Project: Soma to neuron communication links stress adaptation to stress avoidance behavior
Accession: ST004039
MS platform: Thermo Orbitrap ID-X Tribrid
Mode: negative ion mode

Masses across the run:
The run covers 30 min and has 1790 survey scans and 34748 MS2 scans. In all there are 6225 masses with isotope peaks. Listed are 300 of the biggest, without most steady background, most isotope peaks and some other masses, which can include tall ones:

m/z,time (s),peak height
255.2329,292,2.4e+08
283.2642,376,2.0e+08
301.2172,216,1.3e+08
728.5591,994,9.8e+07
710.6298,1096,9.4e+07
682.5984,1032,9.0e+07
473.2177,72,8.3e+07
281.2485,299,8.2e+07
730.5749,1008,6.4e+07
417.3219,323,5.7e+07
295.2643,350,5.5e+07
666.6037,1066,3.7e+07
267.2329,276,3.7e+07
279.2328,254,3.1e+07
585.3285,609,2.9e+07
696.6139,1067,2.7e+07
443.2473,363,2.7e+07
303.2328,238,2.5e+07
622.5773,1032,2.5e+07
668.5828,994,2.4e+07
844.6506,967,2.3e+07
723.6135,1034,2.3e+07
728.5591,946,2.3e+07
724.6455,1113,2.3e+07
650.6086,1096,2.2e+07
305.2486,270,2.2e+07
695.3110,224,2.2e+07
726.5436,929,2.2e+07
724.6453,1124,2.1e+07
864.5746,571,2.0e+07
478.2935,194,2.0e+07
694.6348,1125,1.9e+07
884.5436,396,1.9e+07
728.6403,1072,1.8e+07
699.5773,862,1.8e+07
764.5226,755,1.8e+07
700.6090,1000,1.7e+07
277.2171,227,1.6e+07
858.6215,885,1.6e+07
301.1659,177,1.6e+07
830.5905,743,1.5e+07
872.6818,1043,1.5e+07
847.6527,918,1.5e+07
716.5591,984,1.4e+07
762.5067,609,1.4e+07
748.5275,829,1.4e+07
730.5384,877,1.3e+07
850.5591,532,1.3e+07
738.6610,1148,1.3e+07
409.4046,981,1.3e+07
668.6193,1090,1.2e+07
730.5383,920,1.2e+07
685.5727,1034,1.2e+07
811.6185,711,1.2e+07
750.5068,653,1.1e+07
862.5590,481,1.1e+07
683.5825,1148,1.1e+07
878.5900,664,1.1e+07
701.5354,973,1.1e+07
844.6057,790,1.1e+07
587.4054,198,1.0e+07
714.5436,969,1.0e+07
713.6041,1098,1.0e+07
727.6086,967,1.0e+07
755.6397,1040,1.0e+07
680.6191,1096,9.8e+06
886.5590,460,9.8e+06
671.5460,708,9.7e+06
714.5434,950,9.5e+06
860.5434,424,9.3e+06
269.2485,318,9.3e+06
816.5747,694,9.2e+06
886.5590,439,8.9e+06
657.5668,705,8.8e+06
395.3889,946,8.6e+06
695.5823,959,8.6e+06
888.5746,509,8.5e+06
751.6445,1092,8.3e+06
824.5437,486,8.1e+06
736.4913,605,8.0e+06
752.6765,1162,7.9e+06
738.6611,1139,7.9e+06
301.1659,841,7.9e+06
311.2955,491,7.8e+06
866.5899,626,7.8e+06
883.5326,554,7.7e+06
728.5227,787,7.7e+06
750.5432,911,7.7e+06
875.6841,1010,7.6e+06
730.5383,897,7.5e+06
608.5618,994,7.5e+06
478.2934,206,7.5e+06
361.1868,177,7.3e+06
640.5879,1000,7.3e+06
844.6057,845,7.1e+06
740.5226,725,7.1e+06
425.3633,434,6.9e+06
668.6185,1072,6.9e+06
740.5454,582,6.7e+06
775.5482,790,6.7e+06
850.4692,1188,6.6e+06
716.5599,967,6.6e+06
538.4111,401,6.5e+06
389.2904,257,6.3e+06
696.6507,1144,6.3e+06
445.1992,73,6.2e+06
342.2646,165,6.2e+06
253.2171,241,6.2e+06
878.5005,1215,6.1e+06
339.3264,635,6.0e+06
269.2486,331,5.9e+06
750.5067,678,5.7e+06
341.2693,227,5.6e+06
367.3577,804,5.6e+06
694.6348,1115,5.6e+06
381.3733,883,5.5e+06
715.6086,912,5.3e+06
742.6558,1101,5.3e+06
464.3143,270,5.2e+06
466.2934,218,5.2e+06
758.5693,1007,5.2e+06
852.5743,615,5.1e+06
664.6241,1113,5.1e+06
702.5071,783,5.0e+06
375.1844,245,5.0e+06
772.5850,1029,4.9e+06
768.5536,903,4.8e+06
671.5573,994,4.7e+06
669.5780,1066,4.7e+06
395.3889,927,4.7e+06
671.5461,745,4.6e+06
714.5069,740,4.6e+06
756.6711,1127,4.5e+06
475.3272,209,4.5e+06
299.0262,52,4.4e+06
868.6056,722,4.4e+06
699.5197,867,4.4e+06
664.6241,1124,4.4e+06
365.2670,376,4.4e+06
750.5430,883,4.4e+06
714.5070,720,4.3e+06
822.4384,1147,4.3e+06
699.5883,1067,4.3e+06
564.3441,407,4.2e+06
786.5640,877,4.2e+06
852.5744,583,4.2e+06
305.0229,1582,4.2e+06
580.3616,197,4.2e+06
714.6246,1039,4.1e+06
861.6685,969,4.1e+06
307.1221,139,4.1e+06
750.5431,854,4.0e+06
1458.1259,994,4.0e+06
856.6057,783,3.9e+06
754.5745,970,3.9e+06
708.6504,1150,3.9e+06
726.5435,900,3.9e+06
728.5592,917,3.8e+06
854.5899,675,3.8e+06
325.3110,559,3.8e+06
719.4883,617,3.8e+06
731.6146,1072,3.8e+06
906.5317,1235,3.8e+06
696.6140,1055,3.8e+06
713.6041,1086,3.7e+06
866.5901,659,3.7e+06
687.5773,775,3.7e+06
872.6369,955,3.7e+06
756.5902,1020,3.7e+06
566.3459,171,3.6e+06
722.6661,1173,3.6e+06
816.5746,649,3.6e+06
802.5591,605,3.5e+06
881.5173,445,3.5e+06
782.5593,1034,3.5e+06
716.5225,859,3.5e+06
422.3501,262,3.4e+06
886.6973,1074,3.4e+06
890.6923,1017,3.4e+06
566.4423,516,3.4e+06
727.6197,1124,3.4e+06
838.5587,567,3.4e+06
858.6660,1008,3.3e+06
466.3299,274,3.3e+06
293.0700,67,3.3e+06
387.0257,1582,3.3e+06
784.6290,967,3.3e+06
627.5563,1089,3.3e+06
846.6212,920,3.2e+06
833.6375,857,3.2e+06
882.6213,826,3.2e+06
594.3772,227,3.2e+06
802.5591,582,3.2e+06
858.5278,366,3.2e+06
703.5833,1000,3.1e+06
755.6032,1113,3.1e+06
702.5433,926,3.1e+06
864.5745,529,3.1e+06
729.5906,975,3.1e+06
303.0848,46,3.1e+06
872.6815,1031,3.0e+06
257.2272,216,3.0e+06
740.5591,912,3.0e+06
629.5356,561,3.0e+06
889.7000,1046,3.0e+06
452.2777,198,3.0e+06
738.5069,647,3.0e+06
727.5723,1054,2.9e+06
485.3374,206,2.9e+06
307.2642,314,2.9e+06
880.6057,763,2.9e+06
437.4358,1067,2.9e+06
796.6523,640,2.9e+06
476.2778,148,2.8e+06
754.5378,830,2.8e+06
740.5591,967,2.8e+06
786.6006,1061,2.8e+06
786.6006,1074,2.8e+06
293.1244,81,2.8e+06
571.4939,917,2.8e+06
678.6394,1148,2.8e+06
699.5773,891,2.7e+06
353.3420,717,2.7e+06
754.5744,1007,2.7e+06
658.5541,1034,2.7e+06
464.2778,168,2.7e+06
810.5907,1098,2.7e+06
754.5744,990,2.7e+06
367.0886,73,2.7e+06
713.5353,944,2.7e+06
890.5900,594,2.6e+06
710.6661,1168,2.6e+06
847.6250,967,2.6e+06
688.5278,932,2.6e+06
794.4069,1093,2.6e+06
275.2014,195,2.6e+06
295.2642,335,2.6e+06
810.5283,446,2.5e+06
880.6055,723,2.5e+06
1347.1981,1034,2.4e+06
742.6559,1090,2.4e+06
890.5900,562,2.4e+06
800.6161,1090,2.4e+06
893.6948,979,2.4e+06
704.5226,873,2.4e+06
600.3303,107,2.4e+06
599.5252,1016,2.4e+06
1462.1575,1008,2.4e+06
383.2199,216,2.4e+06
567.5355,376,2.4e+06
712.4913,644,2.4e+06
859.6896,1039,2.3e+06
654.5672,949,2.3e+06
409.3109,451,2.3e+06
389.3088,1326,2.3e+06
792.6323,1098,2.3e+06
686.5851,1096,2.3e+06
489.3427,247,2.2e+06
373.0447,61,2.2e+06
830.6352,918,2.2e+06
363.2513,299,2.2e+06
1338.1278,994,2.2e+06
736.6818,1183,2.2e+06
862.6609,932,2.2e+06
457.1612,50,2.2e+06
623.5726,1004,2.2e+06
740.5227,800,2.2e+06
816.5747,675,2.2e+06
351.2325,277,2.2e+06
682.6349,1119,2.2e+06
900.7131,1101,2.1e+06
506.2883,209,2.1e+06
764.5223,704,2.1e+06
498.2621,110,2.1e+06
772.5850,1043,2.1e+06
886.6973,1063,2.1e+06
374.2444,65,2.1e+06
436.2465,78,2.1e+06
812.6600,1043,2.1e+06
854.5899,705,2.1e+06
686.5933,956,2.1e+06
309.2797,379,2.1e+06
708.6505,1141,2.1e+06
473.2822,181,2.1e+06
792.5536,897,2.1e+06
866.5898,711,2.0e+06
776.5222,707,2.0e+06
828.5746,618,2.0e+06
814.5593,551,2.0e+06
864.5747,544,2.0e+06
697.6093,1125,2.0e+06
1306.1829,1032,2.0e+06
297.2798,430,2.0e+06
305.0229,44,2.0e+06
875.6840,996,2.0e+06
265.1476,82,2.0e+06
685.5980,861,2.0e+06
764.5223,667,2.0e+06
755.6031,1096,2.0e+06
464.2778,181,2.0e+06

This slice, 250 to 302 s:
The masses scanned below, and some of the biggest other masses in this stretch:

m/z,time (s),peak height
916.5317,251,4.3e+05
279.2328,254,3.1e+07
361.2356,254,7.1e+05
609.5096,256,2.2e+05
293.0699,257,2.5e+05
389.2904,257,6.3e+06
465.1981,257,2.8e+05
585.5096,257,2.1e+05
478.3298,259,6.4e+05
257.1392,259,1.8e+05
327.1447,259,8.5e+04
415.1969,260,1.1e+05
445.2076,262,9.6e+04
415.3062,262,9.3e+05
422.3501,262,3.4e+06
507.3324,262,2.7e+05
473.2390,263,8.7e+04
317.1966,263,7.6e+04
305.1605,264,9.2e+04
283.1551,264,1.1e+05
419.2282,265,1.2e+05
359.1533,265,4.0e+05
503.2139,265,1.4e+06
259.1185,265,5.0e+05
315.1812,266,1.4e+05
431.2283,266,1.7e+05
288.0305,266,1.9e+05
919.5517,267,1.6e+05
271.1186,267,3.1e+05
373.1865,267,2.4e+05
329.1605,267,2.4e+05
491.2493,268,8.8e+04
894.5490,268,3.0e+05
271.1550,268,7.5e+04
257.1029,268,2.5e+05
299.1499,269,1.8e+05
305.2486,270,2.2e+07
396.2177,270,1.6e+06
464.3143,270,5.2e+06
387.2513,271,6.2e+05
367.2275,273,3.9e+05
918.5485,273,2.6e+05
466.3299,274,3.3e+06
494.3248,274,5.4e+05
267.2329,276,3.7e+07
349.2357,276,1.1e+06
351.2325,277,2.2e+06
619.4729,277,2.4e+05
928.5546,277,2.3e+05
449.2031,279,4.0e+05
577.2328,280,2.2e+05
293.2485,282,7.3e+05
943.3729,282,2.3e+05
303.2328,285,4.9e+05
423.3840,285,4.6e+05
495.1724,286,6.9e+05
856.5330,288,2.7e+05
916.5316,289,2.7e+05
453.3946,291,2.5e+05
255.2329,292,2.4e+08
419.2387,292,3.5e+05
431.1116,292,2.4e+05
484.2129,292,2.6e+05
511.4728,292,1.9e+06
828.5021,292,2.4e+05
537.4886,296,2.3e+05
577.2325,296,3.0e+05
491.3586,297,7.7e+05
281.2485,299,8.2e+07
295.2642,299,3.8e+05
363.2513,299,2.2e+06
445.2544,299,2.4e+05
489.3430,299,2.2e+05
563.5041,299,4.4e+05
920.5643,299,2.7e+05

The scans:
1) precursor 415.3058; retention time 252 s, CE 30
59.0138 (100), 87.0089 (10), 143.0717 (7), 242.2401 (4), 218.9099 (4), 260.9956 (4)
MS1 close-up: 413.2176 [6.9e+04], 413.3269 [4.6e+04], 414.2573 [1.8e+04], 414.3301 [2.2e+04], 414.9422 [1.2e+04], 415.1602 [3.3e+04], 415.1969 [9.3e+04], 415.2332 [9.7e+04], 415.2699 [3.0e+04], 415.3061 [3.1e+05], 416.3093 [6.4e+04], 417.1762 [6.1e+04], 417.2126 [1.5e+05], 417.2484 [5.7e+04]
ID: Composition C23H43O6-; not identified further. Estimated probability 0.93.
Peak formulas, by exact mass:
59.0138 C2H3O2-
87.0089 C3H3O3-
143.0717 C7H11O3-

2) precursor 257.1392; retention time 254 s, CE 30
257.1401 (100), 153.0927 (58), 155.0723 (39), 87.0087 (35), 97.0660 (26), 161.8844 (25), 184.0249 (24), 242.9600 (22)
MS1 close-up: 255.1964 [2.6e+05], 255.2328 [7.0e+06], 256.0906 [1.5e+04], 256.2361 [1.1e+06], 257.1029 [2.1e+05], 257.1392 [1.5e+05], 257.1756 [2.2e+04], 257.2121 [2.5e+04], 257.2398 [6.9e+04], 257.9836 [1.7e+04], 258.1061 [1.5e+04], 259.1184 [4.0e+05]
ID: Composition C13H21O5-; not identified further. A better scan would help confirm this. Estimated probability 0.97. The spectrum may be mixed.
Peak formulas, by exact mass:
87.0087 C3H3O3-
97.0660 C6H9O-
153.0927 C9H13O2-
155.0723 C8H11O3-
257.1401 C13H21O5- (precursor)

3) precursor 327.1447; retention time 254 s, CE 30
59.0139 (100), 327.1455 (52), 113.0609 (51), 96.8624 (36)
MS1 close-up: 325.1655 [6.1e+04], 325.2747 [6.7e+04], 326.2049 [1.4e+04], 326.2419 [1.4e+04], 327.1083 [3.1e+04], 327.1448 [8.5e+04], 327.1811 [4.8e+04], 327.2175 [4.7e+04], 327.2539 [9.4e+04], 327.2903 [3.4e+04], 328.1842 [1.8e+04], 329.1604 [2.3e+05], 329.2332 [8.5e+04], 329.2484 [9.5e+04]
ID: Tentative composition C16H23O7-. Estimated probability 0.78. The spectrum may be mixed.
Peak formulas, by exact mass:
59.0139 C2H3O2-
113.0609 C6H9O2-
327.1455 C16H23O7- (precursor)

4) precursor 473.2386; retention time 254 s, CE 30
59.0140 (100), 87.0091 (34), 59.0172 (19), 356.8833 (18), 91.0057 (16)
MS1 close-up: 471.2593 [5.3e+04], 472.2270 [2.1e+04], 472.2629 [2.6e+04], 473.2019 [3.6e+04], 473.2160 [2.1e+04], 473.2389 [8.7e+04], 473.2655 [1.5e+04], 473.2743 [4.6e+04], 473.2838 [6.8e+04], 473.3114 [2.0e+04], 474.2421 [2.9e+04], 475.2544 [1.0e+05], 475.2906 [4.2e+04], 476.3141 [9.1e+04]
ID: Tentative composition C23H37O10-. This ion alone may not settle the call. Estimated probability 0.71. The spectrum may be mixed.
Peak formulas, by exact mass:
59.0140 C2H3O2-
87.0091 C3H3O3-

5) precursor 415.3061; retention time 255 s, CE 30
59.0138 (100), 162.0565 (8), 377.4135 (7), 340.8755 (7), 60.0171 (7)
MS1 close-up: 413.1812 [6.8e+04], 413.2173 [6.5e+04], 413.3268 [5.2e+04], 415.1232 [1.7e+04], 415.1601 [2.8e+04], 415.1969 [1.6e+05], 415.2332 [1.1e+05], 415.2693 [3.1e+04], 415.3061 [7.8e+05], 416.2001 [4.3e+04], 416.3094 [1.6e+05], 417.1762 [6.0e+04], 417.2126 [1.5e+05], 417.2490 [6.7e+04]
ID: Tentative composition C23H43O6-. Estimated probability 0.85.
Peak formulas, by exact mass:
59.0138 C2H3O2-

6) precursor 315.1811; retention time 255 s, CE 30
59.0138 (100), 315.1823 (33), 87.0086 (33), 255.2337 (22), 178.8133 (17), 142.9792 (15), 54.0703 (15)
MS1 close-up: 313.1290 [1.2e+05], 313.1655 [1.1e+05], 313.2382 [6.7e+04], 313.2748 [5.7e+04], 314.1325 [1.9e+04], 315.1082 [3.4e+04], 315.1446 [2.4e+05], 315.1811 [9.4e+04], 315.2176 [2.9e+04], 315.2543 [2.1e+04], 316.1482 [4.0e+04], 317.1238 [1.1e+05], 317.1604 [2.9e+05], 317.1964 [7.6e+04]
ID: Composition C16H27O6-; not identified further. A better scan would help confirm this. Estimated probability 0.97. The spectrum may be mixed.
Peak formulas, by exact mass:
59.0138 C2H3O2-
87.0086 C3H3O3-
315.1823 C16H27O6- (precursor)

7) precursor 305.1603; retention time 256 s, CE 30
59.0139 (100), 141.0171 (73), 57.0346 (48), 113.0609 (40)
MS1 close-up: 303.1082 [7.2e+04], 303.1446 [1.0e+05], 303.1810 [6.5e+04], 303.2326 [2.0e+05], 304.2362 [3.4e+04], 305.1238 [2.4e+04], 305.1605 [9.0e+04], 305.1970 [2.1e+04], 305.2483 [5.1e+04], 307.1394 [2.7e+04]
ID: Tentative composition C14H25O7-. A better scan would help confirm this. Estimated probability 0.83. The spectrum may be mixed.
Peak formulas, by exact mass:
57.0346 C3H5O-
59.0139 C2H3O2-
113.0609 C6H9O2-

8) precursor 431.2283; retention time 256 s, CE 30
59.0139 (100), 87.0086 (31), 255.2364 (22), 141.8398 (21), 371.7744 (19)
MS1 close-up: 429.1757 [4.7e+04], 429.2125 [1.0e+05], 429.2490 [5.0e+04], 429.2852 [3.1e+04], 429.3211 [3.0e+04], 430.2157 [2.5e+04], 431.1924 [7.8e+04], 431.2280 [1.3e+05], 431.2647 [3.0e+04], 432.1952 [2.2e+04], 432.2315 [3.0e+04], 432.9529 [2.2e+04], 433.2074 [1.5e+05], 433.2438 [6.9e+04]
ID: Composition C21H35O9-; not identified further. A better scan would help confirm this. Estimated probability 0.98.
Peak formulas, by exact mass:
59.0139 C2H3O2-
87.0086 C3H3O3-

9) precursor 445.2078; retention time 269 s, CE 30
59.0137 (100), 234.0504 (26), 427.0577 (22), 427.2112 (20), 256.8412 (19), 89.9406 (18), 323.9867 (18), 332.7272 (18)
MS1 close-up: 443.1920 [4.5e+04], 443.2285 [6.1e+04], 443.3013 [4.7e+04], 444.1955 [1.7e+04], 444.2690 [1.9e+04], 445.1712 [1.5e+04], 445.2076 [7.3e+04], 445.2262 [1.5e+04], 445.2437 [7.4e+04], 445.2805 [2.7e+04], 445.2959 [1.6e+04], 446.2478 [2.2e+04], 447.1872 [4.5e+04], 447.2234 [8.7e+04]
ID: Composition C21H33O10-; not identified further. A better scan would help confirm this. Some main peaks are unassigned, so the spectrum may be mixed. The spectrum may be mixed.

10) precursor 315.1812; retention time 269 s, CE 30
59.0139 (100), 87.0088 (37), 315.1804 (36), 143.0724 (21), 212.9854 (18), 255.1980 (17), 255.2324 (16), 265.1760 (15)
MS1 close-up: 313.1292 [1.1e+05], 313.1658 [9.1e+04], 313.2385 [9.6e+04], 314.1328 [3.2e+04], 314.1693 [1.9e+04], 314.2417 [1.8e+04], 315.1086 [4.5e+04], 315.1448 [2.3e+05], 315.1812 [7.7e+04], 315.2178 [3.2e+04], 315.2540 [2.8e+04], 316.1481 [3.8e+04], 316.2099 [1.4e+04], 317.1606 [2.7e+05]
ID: Composition C16H27O6-; not identified further. A better scan would help confirm this. Estimated probability 0.97. The spectrum may be mixed.
Peak formulas, by exact mass:
59.0139 C2H3O2-
87.0088 C3H3O3-
315.1804 C16H27O6- (precursor)

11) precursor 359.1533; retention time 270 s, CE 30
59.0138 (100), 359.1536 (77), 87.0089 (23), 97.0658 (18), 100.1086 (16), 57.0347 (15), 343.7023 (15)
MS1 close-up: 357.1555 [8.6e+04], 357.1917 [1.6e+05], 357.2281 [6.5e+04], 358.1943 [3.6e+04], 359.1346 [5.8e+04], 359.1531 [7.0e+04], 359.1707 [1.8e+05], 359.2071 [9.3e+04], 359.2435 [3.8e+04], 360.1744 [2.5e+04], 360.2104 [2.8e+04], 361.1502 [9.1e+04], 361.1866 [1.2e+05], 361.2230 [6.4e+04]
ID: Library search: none. Ranked ion formulas (unconfirmed): C17H27O6S- 0.52. The first would be C17H28O6S as [M-H]-. If C17H27O6S-: fragment formulas: 97.0658 C6H9O-, 87.0089 C3H3O3-, 59.0138 C2H3O2-, 57.0347 C3H5O-. The spectrum may be mixed.

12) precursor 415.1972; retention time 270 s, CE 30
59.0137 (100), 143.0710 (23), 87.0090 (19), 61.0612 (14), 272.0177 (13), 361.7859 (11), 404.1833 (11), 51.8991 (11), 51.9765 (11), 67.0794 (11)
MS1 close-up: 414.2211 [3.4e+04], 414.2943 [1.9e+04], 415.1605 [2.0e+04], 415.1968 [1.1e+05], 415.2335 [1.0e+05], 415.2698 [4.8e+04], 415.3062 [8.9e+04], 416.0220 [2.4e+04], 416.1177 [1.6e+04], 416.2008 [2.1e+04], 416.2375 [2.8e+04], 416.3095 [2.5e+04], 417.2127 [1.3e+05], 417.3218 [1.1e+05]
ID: Tentative composition C20H31O9-. Estimated probability 0.71. The spectrum may be mixed.
Peak formulas, by exact mass:
59.0137 C2H3O2-
87.0090 C3H3O3-
143.0710 C7H11O3-

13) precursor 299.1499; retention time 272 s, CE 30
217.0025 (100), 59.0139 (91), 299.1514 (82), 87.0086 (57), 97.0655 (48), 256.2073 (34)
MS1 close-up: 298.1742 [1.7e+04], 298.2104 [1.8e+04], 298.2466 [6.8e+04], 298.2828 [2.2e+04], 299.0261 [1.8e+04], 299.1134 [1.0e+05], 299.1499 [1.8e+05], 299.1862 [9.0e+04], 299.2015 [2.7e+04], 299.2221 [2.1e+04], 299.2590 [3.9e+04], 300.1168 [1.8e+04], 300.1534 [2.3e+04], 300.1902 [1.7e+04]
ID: Composition C15H23O6-; not identified further. This ion alone may not settle the call. Estimated probability 0.92. The spectrum may be mixed.
Peak formulas, by exact mass:
59.0139 C2H3O2-
87.0086 C3H3O3-
97.0655 C6H9O-
299.1514 C15H23O6- (precursor)

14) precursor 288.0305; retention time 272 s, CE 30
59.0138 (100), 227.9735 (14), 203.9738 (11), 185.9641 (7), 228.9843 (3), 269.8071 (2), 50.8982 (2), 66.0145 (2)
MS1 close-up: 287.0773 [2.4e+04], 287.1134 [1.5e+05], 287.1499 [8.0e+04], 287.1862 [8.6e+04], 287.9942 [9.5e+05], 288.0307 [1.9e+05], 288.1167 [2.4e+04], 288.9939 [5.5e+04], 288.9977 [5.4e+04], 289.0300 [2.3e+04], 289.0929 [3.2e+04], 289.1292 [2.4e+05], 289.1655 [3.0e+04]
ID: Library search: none. Ranked ion formulas (unconfirmed): C11H12Cl2N3O2- 0.83. The first would be C11H13Cl2N3O2 as [M-H]-. If C11H12Cl2N3O2-: assigned product ions: 227.9735 C8H4Cl2N3O-, 203.9738 C6H4Cl2N3O-, 59.0138 C2H3O2-. The spectrum may be mixed.

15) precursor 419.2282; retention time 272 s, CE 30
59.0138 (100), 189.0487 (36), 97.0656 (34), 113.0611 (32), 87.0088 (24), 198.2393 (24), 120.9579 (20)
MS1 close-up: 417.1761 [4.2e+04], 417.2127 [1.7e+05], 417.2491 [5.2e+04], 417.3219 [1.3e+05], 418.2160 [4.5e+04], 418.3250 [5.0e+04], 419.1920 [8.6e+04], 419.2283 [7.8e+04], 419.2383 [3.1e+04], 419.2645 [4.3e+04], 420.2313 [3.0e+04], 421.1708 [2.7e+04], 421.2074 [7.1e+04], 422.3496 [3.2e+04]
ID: Tentative composition C20H35O9-. Estimated probability 0.62. The spectrum may be mixed.
Peak formulas, by exact mass:
59.0138 C2H3O2-
87.0088 C3H3O3-
97.0656 C6H9O-
113.0611 C6H9O2-

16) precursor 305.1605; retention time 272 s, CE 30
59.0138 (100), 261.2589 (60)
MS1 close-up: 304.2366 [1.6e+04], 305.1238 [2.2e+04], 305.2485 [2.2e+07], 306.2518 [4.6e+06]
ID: Tentative composition C14H25O7-. A better scan would help confirm this. Estimated probability 0.81. The spectrum may be mixed.
Peak formulas, by exact mass:
59.0138 C2H3O2-

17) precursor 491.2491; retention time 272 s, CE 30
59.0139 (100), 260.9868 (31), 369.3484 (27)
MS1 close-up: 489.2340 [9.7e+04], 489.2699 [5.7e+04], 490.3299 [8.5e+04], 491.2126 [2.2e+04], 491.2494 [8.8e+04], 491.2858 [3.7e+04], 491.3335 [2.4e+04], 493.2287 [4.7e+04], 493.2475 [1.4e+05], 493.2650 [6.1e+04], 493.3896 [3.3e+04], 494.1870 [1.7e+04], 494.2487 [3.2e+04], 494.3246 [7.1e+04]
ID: Tentative composition C23H39O11-. This ion alone may not settle the call. Estimated probability 0.88.
Peak formulas, by exact mass:
59.0139 C2H3O2-

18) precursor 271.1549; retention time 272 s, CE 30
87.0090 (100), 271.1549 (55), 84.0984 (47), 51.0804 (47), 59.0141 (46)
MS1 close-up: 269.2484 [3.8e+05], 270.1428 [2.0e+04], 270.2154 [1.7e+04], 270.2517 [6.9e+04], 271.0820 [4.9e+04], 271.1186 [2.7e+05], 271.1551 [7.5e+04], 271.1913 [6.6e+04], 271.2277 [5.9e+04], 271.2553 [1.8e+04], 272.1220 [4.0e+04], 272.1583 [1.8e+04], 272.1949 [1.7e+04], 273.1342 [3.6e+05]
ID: Tentative composition C14H23O5-. Estimated probability 0.64. The spectrum may be mixed.
Peak formulas, by exact mass:
59.0141 C2H3O2-
87.0090 C3H3O3-
271.1549 C14H23O5- (precursor)

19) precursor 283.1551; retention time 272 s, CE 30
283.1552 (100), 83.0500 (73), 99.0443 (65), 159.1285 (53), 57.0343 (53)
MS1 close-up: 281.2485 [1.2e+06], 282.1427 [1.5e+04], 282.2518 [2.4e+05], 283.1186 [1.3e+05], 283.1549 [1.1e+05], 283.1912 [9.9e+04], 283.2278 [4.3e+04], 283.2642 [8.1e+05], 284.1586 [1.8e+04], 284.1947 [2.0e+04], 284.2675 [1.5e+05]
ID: Tentative composition C15H23O5-. Estimated probability 0.64. The spectrum may be mixed.
Peak formulas, by exact mass:
57.0343 C3H5O-
83.0500 C5H7O-
99.0443 C5H7O2-
283.1552 C15H23O5- (precursor)

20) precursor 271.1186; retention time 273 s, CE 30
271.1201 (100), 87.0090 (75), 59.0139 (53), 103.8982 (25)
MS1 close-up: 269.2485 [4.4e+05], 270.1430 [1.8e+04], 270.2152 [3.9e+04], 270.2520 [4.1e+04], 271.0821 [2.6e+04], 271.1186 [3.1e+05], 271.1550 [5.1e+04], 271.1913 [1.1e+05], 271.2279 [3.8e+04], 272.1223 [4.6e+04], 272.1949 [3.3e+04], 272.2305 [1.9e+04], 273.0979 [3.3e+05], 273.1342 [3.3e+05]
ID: Tentative composition C13H19O6-. Estimated probability 0.64.
Peak formulas, by exact mass:
59.0139 C2H3O2-
87.0090 C3H3O3-
271.1201 C13H19O6- (precursor)

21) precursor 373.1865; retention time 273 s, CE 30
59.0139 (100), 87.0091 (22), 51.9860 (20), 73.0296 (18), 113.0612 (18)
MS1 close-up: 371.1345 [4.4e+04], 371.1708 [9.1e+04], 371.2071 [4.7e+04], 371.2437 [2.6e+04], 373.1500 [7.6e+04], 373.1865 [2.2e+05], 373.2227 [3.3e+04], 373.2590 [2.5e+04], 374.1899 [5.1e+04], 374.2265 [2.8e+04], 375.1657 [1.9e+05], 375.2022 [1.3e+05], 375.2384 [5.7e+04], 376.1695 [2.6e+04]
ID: Tentative composition C18H29O8-. Estimated probability 0.65.
Peak formulas, by exact mass:
59.0139 C2H3O2-
73.0296 C3H5O2-
87.0091 C3H3O3-
113.0612 C6H9O2-

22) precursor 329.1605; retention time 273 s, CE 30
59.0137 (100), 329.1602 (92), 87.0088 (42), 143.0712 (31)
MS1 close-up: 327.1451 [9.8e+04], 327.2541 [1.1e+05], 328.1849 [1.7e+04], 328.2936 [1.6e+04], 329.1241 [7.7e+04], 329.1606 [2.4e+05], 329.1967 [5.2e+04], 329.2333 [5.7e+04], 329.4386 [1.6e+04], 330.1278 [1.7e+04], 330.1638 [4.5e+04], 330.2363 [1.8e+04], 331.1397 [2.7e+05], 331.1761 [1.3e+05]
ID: Composition C16H25O7-; not identified further. A better scan would help confirm this. Estimated probability 0.92.
Peak formulas, by exact mass:
59.0137 C2H3O2-
87.0088 C3H3O3-
143.0712 C7H11O3-
329.1602 C16H25O7- (precursor)

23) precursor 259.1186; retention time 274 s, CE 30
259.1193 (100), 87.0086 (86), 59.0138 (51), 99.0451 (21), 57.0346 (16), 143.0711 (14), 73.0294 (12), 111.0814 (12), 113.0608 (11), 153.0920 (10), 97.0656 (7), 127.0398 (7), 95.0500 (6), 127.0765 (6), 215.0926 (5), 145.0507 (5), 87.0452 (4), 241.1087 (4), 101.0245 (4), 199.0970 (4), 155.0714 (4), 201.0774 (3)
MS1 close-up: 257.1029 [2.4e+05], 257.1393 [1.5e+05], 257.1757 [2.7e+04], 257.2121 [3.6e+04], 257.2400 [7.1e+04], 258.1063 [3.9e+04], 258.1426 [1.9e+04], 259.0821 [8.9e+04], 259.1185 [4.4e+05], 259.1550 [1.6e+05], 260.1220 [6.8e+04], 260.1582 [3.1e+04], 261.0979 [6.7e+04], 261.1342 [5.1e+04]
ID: Composition C12H19O6-; not identified further. Estimated probability 1.00.
Peak formulas, by exact mass:
57.0346 C3H5O-
59.0138 C2H3O2-
73.0294 C3H5O2-
87.0086 C3H3O3-
87.0452 C4H7O2-
95.0500 C6H7O-
97.0656 C6H9O-
99.0451 C5H7O2-
101.0245 C4H5O3-
111.0814 C7H11O-
113.0608 C6H9O2-
127.0398 C6H7O3-
127.0765 C7H11O2-
143.0711 C7H11O3-
145.0507 C6H9O4-
153.0920 C9H13O2-
155.0714 C8H11O3-
199.0970 C10H15O4-
215.0926 C10H15O5-
241.1087 C12H17O5-
259.1193 C12H19O6- (precursor)

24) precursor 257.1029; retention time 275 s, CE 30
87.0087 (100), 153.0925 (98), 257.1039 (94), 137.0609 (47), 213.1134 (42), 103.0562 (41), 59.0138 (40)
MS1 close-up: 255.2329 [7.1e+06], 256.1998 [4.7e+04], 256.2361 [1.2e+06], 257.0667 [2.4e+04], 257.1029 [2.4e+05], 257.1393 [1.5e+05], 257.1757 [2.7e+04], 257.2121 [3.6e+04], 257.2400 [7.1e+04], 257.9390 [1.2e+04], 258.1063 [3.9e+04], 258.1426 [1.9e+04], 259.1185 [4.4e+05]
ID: Composition C12H17O6-; not identified further. Estimated probability 0.99.
Peak formulas, by exact mass:
59.0138 C2H3O2-
87.0087 C3H3O3-
103.0562 C8H7-
137.0609 C8H9O2-
153.0925 C9H13O2-
213.1134 C11H17O4-
257.1039 C12H17O6- (precursor)

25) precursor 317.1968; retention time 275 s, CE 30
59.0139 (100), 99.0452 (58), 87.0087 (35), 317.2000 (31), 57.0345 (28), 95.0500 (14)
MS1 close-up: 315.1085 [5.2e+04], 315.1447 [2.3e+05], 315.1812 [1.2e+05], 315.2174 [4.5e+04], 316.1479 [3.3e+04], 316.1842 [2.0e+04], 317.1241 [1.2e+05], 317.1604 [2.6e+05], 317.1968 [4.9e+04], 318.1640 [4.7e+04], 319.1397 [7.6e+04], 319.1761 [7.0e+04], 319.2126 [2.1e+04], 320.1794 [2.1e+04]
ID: Composition C16H29O6-; not identified further. Estimated probability 0.98.
Peak formulas, by exact mass:
57.0345 C3H5O-
59.0139 C2H3O2-
87.0087 C3H3O3-
95.0500 C6H7O-
99.0452 C5H7O2-
317.2000 C16H29O6- (precursor)

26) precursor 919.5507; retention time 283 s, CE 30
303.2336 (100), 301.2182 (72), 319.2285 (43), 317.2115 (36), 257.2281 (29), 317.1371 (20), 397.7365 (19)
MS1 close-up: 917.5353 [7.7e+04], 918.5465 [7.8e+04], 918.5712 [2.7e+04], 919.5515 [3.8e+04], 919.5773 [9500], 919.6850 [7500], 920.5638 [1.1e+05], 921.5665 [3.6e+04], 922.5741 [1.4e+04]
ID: Tentative composition C50H81NO12P-. The selected precursor is its M+1 isotope peak. Estimated probability 0.65.

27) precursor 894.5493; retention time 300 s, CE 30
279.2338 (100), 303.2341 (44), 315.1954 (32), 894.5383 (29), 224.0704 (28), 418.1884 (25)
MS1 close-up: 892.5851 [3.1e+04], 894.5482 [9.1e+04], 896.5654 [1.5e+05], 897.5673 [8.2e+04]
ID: Likely formula C48H82NO12P ([M-H]-, ion C48H81NO12P-). Estimated probability 0.72.
Candidates for C48H82NO12P [M-H]-, with the chance of each:
CCC=CCC=CCC=CCC=CCCCCCCC(=O)OCC(COP(=O)([O-])OCC[N+](C)(C)C)OC(=O)CCCC=CCC1C(O)CC(O)OC1C=CC(O)CCCCC 5%
CCC=CCC=CCC=CCC=CCCCCCCC(=O)OC(COC(=O)CCCC=CCC1C(O)CC(O)OC1C=CC(O)CCCCC)COP(=O)([O-])OCC[N+](C)(C)C 4%
CCCCCC=CCC=CCC=CCC=CCCCC(=O)OC(COC(=O)CCCC=CCC1C(O)CC(O)OC1C=CC(O)CCCCC)COP(=O)([O-])OCC[N+](C)(C)C 4%
CCCCCC=CCC=CCC=CCC=CCCCC(=O)OCC(COP(=O)([O-])OCC[N+](C)(C)C)OC(=O)CCCC=CCC1C(O)CC(O)OC1C=CC(O)CCCCC 3%
other 84%
Peak formulas, by exact mass:
279.2338 C18H31O2-

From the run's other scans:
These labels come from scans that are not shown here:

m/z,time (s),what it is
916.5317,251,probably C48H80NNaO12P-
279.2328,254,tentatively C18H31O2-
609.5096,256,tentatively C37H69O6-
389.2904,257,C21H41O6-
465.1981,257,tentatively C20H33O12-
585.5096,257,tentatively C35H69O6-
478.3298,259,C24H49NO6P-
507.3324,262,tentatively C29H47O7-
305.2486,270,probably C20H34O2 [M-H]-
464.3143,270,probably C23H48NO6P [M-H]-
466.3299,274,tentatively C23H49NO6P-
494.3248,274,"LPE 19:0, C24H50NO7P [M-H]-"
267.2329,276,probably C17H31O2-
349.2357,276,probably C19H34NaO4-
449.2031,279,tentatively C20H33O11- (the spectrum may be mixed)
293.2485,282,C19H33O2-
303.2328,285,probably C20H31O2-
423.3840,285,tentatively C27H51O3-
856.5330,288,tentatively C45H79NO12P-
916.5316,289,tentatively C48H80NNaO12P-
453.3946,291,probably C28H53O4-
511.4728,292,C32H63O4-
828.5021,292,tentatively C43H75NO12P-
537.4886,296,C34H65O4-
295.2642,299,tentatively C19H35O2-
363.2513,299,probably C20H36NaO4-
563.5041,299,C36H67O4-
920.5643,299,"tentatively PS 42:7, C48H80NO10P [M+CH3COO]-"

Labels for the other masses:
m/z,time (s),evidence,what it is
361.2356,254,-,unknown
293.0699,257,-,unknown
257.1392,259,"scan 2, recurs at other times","probably C13H21O5- (the spectrum may be mixed) (perhaps background, or a peak's tail)"
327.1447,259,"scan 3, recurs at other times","tentatively C16H23O7- (the spectrum may be mixed) (perhaps background, or a peak's tail)"
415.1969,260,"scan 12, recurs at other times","tentatively C20H31O9- (the spectrum may be mixed) (perhaps background, or a peak's tail)"
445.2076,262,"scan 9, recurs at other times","probably C21H33O10- (the spectrum may be mixed) (perhaps background, or a peak's tail)"
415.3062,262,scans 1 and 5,C23H43O6-
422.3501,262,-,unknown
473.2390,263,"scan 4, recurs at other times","tentatively C23H37O10- (the spectrum may be mixed) (perhaps background, or a peak's tail)"
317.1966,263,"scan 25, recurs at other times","C16H29O6- (perhaps background, or a peak's tail)"
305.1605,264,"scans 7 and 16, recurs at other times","tentatively C14H25O7- (the spectrum may be mixed) (perhaps background, or a peak's tail)"
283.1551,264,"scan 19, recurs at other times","tentatively C15H23O5- (the spectrum may be mixed) (perhaps background, or a peak's tail)"
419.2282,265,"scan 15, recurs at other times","tentatively C20H35O9- (the spectrum may be mixed) (perhaps background, or a peak's tail)"
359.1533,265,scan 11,unknown
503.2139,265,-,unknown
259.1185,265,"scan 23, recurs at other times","C12H19O6- (perhaps background, or a peak's tail)"
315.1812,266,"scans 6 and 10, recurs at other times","probably C16H27O6- (the spectrum may be mixed) (perhaps background, or a peak's tail)"
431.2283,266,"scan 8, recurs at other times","probably C21H35O9- (perhaps background, or a peak's tail)"
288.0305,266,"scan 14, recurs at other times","unknown (perhaps background, or a peak's tail)"
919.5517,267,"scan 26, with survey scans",probably an isotope peak of 918.5485
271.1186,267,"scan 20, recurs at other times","tentatively C13H19O6- (perhaps background, or a peak's tail)"
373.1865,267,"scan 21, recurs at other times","tentatively C18H29O8- (perhaps background, or a peak's tail)"
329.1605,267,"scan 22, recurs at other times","probably C16H25O7- (perhaps background, or a peak's tail)"
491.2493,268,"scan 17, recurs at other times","tentatively C23H39O11- (perhaps background, or a peak's tail)"
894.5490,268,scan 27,probably C48H82NO12P [M-H]-
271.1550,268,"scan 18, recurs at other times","tentatively C14H23O5- (the spectrum may be mixed) (perhaps background, or a peak's tail)"
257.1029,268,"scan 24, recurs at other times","C12H17O6- (perhaps background, or a peak's tail)"
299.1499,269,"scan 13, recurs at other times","probably C15H23O6- (the spectrum may be mixed) (perhaps background, or a peak's tail)"
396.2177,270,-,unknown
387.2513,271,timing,probably [M-H+CH3COONa]- of the molecule that gives 305.2486 (C20H34O2)
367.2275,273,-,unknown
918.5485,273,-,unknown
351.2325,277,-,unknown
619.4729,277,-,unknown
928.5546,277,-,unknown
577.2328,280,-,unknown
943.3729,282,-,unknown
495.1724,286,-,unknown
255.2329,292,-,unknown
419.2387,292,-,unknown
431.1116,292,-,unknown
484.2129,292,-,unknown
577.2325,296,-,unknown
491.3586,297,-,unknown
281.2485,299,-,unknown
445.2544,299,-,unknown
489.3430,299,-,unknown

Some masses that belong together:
- At 270 s, 2 masses probably come from one molecule, C20H34O2: 305.2486 [M-H]- and 387.2513 [M-H+CH3COONa]-.